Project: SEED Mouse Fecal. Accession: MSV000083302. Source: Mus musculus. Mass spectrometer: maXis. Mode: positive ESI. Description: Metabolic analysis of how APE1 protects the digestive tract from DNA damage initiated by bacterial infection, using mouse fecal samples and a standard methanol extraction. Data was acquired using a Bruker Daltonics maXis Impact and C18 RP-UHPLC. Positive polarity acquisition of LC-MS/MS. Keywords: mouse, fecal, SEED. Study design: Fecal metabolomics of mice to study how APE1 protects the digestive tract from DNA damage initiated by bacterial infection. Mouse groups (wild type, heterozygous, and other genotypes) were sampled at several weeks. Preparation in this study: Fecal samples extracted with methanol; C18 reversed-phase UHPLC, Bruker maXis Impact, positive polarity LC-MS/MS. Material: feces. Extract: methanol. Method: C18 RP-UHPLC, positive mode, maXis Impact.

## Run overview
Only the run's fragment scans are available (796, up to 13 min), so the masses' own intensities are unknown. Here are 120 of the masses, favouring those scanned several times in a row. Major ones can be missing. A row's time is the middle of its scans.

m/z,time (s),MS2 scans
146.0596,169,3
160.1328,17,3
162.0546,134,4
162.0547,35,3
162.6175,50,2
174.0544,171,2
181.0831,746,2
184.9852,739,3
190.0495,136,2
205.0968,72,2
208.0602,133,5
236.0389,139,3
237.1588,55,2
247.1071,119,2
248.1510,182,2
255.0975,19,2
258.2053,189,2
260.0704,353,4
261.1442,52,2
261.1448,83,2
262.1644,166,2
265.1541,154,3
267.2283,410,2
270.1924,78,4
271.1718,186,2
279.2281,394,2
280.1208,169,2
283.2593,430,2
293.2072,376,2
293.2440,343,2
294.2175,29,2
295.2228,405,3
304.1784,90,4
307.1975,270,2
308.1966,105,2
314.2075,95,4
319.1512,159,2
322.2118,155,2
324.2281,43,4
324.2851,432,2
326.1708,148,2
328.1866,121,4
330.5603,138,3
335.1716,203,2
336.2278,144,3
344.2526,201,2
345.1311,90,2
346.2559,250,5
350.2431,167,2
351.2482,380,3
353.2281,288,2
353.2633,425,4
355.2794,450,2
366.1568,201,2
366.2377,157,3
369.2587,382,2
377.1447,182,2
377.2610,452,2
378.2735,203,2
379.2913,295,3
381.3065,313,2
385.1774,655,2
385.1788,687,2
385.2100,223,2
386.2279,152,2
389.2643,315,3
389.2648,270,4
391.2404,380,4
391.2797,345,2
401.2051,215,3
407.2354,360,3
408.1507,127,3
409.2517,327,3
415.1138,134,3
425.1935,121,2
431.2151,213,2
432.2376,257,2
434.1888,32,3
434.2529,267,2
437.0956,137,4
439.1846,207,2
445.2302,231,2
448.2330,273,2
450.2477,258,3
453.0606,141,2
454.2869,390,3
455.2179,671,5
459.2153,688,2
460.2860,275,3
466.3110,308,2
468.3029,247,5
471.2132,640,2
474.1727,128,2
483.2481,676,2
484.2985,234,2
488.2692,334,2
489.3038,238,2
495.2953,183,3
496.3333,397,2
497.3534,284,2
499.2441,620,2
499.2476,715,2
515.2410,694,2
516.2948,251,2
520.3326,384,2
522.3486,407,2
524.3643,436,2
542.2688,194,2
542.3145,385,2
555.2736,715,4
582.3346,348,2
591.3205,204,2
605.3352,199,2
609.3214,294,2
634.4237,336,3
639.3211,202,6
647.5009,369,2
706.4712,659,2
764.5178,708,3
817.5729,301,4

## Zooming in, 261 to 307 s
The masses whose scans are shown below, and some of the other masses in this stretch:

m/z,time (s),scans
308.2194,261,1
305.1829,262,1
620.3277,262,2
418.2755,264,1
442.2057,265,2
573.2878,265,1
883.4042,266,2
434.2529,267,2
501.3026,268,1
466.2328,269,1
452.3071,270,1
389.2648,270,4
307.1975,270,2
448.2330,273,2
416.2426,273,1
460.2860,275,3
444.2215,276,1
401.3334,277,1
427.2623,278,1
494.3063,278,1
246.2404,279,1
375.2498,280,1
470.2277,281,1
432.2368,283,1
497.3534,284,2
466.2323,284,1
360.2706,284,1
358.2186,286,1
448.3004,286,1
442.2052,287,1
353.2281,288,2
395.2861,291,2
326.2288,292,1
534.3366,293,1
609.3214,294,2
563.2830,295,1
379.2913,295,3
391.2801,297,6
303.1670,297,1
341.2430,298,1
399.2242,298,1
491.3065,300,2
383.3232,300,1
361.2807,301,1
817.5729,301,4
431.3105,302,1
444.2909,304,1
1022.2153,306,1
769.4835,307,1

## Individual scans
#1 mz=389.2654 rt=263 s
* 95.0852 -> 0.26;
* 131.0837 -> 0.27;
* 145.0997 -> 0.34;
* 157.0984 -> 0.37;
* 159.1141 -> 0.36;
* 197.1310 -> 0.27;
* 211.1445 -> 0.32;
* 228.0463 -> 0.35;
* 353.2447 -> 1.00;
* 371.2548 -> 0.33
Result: The ion is C24H37O4+. A better scan would help confirm this. Some main peaks are unassigned, so the spectrum may be mixed.

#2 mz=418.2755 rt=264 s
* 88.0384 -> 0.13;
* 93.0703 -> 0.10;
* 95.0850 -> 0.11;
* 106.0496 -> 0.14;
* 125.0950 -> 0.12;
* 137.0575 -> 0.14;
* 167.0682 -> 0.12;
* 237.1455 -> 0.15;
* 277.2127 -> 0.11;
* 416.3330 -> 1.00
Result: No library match. No formula scored well. Fragments with one fitting formula: 106.0496 C3H8NO3+, 95.0850 C7H11+, 93.0703 C7H9+, 88.0384 C3H6NO2+.

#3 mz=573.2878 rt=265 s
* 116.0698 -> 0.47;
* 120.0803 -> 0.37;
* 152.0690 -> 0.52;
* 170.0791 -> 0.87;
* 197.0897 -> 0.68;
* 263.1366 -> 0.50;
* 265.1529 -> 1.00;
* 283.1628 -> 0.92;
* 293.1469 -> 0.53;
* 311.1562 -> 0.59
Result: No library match. No formula scored well. Fragments with one fitting formula: 120.0803 C8H10N+, 116.0698 C5H10NO2+. Often a marker: 120.0803 (phenylalanine immonium); isomers are possible.

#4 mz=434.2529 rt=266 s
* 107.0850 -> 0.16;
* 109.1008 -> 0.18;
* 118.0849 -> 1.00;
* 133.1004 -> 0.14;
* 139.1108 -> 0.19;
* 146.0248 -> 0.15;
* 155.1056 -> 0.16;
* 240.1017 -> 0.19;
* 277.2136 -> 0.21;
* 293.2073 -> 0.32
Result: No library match. No formula scored well. Fragments with one fitting formula: 133.1004 C10H13+, 118.0849 C5H12NO2+, 109.1008 C8H13+, 107.0850 C8H11+.

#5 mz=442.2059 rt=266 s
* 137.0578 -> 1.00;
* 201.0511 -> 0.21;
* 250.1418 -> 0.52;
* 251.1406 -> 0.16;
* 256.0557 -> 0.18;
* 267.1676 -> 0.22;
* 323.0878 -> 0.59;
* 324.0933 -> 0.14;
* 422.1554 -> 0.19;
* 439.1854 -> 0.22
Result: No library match. No formula scored well.

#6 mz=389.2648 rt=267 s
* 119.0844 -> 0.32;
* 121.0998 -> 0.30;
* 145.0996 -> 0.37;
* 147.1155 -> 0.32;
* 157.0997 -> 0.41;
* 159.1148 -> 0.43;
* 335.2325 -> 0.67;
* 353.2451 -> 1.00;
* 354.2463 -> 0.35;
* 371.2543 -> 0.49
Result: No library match. Tentative formulas, best first: C22H38NaO4+ 0.20. Mass differences fit H2O to 371.2543, 3 H2O to 335.2325. Fragments with one fitting formula: 147.1155 C11H15+, 121.0998 C9H13+, 119.0844 C9H11+.

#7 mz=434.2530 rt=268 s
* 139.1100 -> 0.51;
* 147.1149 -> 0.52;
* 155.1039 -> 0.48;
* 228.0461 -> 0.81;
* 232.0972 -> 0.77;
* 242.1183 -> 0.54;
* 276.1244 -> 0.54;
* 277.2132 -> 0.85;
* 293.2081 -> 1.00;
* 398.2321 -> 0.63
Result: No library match. No formula scored well. Mass differences fit 2 H2O to 398.2321.

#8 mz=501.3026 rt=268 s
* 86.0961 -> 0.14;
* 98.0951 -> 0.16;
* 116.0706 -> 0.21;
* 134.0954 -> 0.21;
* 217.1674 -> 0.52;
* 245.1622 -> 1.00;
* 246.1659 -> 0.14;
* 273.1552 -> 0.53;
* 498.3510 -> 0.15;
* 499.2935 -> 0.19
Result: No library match. No formula scored well. Fragments with one fitting formula: 134.0954 C9H12N+, 116.0706 C5H10NO2+, 98.0951 C6H12N+, 86.0961 C5H12N+.

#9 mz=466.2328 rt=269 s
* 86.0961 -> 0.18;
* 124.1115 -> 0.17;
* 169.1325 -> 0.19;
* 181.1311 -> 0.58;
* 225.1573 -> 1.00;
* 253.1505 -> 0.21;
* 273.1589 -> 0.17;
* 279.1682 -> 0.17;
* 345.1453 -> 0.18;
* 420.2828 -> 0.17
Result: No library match. No formula scored well. Fragments with one fitting formula: 124.1115 C8H14N+, 86.0961 C5H12N+. Often a marker: 86.0961 (leucine or isoleucine immonium); isomers are possible.

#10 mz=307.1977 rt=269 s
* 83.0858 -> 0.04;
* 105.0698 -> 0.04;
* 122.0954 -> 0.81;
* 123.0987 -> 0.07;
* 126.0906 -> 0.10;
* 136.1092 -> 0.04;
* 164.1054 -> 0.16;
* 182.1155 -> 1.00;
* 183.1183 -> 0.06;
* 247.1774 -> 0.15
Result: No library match. No formula scored well. Mass differences fit C2H4O2 to 247.1774. Fragments with one fitting formula: 122.0954 C8H12N+.

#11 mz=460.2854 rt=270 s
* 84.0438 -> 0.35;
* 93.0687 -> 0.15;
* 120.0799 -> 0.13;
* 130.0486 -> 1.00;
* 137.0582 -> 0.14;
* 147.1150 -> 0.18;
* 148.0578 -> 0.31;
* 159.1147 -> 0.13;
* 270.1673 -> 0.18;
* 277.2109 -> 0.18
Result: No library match. No formula scored well. Fragments with one fitting formula: 130.0486 C5H8NO3+, 120.0799 C8H10N+, 93.0687 C7H9+, 84.0438 C4H6NO+. Often a marker: 84.0438 (glutamate or glutamine fragment); isomers are possible.

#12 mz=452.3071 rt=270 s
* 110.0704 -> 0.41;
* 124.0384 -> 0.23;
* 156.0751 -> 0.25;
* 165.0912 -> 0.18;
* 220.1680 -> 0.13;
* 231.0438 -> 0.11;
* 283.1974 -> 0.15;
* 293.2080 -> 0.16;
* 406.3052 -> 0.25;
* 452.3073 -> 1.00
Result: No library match. No formula scored well. Fragments with one fitting formula: 165.0912 C10H13O2+, 110.0704 C5H8N3+. Often a marker: 110.0704 (histidine immonium); isomers are possible.

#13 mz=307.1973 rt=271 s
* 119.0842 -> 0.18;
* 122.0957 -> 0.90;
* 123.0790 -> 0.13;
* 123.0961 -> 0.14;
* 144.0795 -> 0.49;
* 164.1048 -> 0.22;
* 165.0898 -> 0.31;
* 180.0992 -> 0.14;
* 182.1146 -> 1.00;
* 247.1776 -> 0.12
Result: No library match. No formula scored well. Fragments with one fitting formula: 122.0957 C8H12N+.

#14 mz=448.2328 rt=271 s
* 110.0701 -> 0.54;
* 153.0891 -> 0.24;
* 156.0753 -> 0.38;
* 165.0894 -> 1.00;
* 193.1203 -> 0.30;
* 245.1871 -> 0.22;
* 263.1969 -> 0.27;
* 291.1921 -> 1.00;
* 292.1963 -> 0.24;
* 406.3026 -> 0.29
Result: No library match. Tentative formulas, best first: C25H30N5O3+ 0.09. Fragments with one fitting formula: 156.0753 C6H10N3O2+, 110.0701 C5H8N3+. Often a marker: 110.0701 (histidine immonium); isomers are possible.

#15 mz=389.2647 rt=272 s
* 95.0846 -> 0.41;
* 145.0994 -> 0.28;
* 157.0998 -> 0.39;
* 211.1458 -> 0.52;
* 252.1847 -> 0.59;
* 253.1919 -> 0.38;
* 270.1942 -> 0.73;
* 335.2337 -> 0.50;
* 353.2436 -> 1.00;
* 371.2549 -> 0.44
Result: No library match. Tentative formulas, best first: C22H38NaO4+ 0.21. Mass differences fit H2O to 371.2549, 2 H2O to 353.2436, 3 H2O to 335.2337. Fragments with one fitting formula: 157.0998 C12H13+, 95.0846 C7H11+.

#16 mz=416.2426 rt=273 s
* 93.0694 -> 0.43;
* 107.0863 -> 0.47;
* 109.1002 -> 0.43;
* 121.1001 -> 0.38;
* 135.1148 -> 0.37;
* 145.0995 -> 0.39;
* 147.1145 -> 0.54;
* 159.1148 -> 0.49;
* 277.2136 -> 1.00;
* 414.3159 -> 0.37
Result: Tentative composition C24H34NO5+.

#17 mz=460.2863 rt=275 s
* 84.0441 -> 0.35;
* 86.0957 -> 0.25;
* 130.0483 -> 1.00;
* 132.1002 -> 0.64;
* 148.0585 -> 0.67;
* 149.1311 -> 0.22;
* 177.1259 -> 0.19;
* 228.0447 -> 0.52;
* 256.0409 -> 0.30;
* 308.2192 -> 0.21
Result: Tentative composition C23H42NO8+. A better scan would help confirm this.

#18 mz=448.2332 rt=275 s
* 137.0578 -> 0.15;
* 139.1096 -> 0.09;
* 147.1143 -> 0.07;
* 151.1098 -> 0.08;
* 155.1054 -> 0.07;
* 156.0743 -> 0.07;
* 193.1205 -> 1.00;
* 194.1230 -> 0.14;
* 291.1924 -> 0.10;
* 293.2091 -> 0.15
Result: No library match. No formula scored well.

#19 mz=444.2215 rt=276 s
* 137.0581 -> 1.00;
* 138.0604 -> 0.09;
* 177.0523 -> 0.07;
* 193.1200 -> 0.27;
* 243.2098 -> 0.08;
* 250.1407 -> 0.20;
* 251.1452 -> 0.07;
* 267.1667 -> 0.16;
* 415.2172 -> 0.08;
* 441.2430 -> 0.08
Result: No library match. No formula scored well.

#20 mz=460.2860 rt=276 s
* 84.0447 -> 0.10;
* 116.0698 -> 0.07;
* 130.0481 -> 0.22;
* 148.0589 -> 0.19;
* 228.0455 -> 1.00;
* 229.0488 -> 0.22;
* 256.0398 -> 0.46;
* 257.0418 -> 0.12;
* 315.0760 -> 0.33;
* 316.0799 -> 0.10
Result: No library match. No formula scored well. Fragments with one fitting formula: 116.0698 C5H10NO2+, 84.0447 C4H6NO+.

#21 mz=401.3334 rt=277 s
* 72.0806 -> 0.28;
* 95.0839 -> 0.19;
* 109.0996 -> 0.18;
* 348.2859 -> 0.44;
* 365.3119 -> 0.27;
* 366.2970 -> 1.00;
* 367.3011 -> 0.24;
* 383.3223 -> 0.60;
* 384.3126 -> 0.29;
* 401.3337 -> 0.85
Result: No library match. No formula scored well. Mass differences fit H2O to 383.3223, H2O + NH3 to 366.2970, 2 H2O to 365.3119. Fragments with one fitting formula: 72.0806 C4H10N+.

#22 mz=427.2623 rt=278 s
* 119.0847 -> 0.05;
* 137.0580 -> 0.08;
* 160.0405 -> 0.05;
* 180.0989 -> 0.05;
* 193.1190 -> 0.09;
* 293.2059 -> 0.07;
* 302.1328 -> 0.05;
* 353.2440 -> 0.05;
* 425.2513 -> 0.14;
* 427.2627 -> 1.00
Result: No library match. No formula scored well. Fragments with one fitting formula: 119.0847 C9H11+.

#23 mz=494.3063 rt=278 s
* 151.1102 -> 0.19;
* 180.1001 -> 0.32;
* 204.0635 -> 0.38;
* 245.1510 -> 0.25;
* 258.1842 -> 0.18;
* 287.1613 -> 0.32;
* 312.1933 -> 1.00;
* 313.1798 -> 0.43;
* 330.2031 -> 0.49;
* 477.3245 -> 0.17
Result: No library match. No formula scored well.

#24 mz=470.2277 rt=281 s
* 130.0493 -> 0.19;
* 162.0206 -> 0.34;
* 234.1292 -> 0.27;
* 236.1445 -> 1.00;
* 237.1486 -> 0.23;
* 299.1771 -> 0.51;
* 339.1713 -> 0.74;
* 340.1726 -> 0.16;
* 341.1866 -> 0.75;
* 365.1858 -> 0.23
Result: Tentative composition C22H36N3O6S+. (p = 0.54).
Peak assignments: 130.0493 = C5H8NO3+ | 234.1292 = C14H20NS+ | 236.1445 = C14H22NS+ | 299.1771 = C15H27N2O2S+ | 339.1713 = C17H27N2O3S+ | 341.1866 = C17H29N2O3S+

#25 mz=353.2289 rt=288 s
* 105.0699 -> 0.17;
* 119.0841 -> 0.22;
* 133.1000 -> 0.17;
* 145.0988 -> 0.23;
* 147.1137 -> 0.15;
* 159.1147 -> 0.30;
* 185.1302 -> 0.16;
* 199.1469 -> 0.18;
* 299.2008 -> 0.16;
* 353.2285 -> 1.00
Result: Tentative composition C20H33O5+. A better scan would help confirm this.

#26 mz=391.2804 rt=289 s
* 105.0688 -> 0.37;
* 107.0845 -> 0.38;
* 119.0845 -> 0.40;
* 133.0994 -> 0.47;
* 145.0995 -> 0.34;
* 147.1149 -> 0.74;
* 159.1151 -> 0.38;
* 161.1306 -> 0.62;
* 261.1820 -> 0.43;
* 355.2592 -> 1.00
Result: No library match. No formula scored well. Mass differences fit 2 H2O to 355.2592. Fragments with one fitting formula: 119.0845 C9H11+, 107.0845 C8H11+, 105.0688 C8H9+.

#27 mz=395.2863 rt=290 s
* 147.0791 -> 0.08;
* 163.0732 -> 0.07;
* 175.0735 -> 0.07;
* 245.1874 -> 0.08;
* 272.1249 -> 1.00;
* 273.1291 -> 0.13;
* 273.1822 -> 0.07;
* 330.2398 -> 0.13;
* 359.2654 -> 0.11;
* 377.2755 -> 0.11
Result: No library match. No formula scored well. Mass differences fit H2O to 377.2755, 2 H2O to 359.2654.

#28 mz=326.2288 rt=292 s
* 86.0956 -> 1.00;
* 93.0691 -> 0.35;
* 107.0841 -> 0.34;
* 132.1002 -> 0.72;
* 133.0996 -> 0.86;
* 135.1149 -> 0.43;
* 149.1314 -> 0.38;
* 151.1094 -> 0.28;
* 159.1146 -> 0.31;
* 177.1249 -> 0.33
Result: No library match. No formula scored well. Fragments with one fitting formula: 93.0691 C7H9+, 86.0956 C5H12N+. Often a marker: 86.0956 (leucine or isoleucine immonium); isomers are possible.

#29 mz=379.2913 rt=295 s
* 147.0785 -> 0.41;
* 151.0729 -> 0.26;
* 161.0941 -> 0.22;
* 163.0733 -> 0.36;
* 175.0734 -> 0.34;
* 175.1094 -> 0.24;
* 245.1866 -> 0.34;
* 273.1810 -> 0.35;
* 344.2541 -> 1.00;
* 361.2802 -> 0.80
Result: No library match. No formula scored well. Mass differences fit H2O to 361.2802, H2O + NH3 to 344.2541.

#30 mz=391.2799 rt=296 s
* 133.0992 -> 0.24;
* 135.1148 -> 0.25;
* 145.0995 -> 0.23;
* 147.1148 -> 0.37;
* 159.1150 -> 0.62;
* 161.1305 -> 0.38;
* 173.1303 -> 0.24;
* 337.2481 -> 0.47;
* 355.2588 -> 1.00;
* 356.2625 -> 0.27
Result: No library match. No formula scored well. Mass differences fit 2 H2O to 355.2588, 3 H2O to 337.2481.

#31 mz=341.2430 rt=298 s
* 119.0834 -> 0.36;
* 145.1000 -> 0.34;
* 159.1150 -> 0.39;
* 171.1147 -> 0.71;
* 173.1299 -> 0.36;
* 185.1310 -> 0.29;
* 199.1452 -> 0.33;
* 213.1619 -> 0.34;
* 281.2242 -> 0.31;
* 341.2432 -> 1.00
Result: Tentative composition C18H33N2O4+. The call may need more than this one scan.

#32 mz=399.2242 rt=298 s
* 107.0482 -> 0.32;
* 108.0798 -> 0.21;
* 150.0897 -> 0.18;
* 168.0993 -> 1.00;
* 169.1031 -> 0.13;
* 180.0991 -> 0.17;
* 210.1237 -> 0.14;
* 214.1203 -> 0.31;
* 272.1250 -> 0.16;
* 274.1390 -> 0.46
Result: Tentative composition C23H31N2O4+. A better scan would help confirm this. Some main peaks are unassigned, so the spectrum may be mixed.

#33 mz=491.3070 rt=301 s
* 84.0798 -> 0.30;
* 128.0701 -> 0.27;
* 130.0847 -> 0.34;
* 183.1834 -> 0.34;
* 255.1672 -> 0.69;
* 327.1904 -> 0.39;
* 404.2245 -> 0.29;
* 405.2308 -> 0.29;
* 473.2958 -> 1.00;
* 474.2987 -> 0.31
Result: Tentative composition C27H43N2O6+. A better scan would help confirm this.

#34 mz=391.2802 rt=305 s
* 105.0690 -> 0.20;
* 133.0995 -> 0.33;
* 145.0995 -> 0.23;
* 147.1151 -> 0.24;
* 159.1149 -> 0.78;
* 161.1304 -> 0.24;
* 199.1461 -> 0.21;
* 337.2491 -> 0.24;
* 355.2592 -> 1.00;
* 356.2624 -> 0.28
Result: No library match. No formula scored well. Mass differences fit 2 H2O to 355.2592, 3 H2O to 337.2491. Fragments with one fitting formula: 105.0690 C8H9+.

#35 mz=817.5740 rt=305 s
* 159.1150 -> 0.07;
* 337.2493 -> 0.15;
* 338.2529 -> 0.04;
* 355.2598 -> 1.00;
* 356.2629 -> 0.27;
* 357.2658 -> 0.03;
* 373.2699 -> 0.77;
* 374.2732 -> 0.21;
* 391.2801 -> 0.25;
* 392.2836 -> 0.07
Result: Tentative composition C48H81O10+. Some main peaks are unassigned, so the spectrum may be mixed.

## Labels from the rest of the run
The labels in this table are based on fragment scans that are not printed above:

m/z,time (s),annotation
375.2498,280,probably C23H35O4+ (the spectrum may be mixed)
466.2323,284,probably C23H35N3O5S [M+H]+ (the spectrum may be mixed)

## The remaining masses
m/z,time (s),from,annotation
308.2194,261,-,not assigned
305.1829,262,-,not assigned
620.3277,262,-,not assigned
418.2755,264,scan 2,not assigned
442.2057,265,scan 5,not assigned
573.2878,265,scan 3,not assigned
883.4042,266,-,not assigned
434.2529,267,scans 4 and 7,not assigned
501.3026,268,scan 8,not assigned
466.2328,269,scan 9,not assigned
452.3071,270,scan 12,not assigned
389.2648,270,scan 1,probably C24H37O4+ (the spectrum may be mixed)
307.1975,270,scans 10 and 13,not assigned
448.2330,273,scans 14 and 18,not assigned
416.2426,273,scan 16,tentatively C24H34NO5+
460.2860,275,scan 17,tentatively C23H42NO8+
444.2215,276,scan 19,not assigned
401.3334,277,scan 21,not assigned
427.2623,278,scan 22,not assigned
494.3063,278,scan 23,not assigned
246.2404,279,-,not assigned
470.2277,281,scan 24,tentatively C22H36N3O6S+
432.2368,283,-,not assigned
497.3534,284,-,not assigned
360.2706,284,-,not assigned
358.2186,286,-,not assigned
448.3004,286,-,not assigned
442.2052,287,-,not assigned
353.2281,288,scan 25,tentatively C20H33O5+
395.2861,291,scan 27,not assigned
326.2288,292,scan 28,not assigned
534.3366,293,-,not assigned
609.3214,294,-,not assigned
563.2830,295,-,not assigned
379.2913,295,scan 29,not assigned
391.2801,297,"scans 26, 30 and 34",not assigned
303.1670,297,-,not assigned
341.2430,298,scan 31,tentatively C18H33N2O4+
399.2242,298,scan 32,tentatively C23H31N2O4+ (the spectrum may be mixed)
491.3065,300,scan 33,tentatively C27H43N2O6+
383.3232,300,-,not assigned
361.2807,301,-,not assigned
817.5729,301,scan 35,tentatively C48H81O10+ (the spectrum may be mixed)
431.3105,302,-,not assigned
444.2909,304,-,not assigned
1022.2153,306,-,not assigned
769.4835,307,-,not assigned